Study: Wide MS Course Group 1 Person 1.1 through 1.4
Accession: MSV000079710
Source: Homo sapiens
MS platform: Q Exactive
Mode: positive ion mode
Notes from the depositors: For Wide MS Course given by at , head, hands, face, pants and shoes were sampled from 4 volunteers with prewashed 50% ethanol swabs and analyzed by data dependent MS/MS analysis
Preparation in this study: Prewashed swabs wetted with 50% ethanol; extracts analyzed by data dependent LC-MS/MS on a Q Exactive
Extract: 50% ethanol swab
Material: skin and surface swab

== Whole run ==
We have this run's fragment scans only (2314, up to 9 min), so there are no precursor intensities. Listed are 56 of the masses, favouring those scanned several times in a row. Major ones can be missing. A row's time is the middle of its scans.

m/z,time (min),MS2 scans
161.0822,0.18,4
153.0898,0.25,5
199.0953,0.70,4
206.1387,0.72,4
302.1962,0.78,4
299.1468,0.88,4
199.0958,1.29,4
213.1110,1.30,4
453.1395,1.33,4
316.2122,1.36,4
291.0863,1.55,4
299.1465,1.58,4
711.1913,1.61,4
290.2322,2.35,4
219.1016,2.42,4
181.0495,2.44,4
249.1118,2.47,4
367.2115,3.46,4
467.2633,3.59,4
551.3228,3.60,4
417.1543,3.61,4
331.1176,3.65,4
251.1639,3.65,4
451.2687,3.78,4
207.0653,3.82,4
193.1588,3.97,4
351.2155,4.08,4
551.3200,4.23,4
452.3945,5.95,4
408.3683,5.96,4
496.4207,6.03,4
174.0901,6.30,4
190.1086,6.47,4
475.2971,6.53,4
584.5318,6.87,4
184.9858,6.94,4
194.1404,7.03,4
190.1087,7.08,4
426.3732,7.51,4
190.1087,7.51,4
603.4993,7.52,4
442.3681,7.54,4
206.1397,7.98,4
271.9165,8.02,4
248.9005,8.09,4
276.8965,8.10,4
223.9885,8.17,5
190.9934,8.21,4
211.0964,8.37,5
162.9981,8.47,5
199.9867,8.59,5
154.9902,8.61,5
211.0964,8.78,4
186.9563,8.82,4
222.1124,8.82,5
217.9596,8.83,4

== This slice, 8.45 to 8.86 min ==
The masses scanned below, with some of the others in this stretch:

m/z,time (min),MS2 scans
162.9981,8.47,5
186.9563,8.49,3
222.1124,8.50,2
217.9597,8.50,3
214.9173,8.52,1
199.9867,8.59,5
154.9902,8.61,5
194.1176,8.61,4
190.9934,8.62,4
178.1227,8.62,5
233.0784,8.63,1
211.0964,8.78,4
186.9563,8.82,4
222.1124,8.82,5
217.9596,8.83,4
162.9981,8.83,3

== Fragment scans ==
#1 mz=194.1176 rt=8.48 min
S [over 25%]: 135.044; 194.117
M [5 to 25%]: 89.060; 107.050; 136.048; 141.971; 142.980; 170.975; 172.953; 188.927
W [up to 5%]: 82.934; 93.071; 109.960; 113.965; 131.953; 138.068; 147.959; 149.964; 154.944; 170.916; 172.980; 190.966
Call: Composition C11H16NO2+; not identified further. Confidence 0.90.
Peak formulas, by exact mass:
  m/z 194.117 C11H16NO2+ (precursor)
  m/z 135.044 C8H7O2+ loss of C3H9N
  m/z 107.050 C7H7O+ loss of C4H9NO

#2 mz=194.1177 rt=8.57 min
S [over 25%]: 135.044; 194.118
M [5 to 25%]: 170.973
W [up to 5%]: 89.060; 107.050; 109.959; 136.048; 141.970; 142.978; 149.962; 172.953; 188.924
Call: Composition C11H16NO2+; not identified further. Confidence 0.99.
Peak formulas, by exact mass:
  m/z 194.118 C11H16NO2+ (precursor)
  m/z 135.044 C8H7O2+ loss of C3H9N
  m/z 107.050 C7H7O+ loss of C4H9NO

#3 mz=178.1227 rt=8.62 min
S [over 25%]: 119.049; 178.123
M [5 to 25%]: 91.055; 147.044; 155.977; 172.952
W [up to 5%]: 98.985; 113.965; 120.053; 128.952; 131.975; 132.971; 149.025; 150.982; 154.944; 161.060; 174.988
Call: Composition C11H16NO+; not identified further. Confidence 1.00.
Peak formulas, by exact mass:
  m/z 178.123 C11H16NO+ (precursor)
  m/z 119.049 C8H7O+ loss of C3H9N
  m/z 91.055 C7H7+ loss of C4H9NO

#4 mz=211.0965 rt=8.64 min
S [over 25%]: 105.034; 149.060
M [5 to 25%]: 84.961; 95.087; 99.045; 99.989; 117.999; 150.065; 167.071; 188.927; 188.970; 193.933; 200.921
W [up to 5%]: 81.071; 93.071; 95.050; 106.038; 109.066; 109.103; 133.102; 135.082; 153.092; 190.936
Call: Likely formula C11H14O4 ([M+H]+, ion C11H15O4+). Confidence 0.99. Class: Benzene and substituted derivatives.
Ranked candidates for C11H14O4 [M+H]+:
  2-(2-Hydroxyethoxy)ethyl benzoate, O=C(OCCOCCO)c1ccccc1 (0.56)
  none of these (0.44)
Peak formulas, by exact mass:
  m/z 167.071 C9H11O3+ loss of C2H4O
  m/z 149.060 C9H9O2+ loss of C2H6O2
  m/z 105.034 C7H5O+
  m/z 95.050 C6H7O+

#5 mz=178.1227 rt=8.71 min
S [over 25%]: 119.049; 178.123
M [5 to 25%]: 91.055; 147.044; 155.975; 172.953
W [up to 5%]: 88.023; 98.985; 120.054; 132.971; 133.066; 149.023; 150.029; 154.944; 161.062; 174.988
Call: Composition C11H16NO+; not identified further. Confidence 1.00.
Peak formulas, by exact mass:
  m/z 178.123 C11H16NO+ (precursor)
  m/z 119.049 C8H7O+ loss of C3H9N
  m/z 91.055 C7H7+ loss of C4H9NO

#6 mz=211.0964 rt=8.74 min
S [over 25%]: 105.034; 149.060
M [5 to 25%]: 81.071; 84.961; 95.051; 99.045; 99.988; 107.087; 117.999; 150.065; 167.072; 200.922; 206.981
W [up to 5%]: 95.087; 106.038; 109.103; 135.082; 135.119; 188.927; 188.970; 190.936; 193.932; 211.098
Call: Likely formula C11H14O4 ([M+H]+, ion C11H15O4+). Confidence 0.99.
Ranked candidates for C11H14O4 [M+H]+:
  2-(2-Hydroxyethoxy)ethyl benzoate, O=C(OCCOCCO)c1ccccc1 (0.56)
  none of these (0.44)
Peak formulas, by exact mass:
  m/z 211.098 C11H15O4+ (precursor)
  m/z 149.060 C9H9O2+ loss of C2H6O2
  m/z 107.087 C8H11+
  m/z 105.034 C7H5O+
  m/z 99.045 C5H7O2+

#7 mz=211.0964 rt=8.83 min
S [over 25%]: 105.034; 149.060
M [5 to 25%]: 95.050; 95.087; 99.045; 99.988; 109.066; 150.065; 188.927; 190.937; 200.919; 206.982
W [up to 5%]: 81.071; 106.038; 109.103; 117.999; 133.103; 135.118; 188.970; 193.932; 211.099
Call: Likely formula C11H14O4 ([M+H]+, ion C11H15O4+). Confidence 0.99. Class: Benzene and substituted derivatives.
Ranked candidates for C11H14O4 [M+H]+:
  2-(2-Hydroxyethoxy)ethyl benzoate, O=C(OCCOCCO)c1ccccc1 (0.56)
  none of these (0.44)
Peak formulas, by exact mass:
  m/z 211.099 C11H15O4+ (precursor)
  m/z 149.060 C9H9O2+ loss of C2H6O2
  m/z 105.034 C7H5O+
  m/z 99.045 C5H7O2+

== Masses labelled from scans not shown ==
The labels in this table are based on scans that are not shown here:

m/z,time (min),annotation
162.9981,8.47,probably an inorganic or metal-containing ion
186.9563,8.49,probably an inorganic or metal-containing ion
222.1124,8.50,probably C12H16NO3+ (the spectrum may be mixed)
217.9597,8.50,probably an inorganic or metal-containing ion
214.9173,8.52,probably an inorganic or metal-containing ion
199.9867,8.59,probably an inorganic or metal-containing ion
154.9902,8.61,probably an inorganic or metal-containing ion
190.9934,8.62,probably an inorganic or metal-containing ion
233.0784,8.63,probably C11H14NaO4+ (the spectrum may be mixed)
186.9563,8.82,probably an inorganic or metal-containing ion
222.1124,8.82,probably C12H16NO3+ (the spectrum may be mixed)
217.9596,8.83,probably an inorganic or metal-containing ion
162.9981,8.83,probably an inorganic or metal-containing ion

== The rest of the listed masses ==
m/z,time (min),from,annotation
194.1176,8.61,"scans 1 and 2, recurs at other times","C11H16NO2+ (perhaps background, or a peak's tail)"
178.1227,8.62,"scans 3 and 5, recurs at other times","C11H16NO+ (perhaps background, or a peak's tail)"
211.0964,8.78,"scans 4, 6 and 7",probably C11H14O4 [M+H]+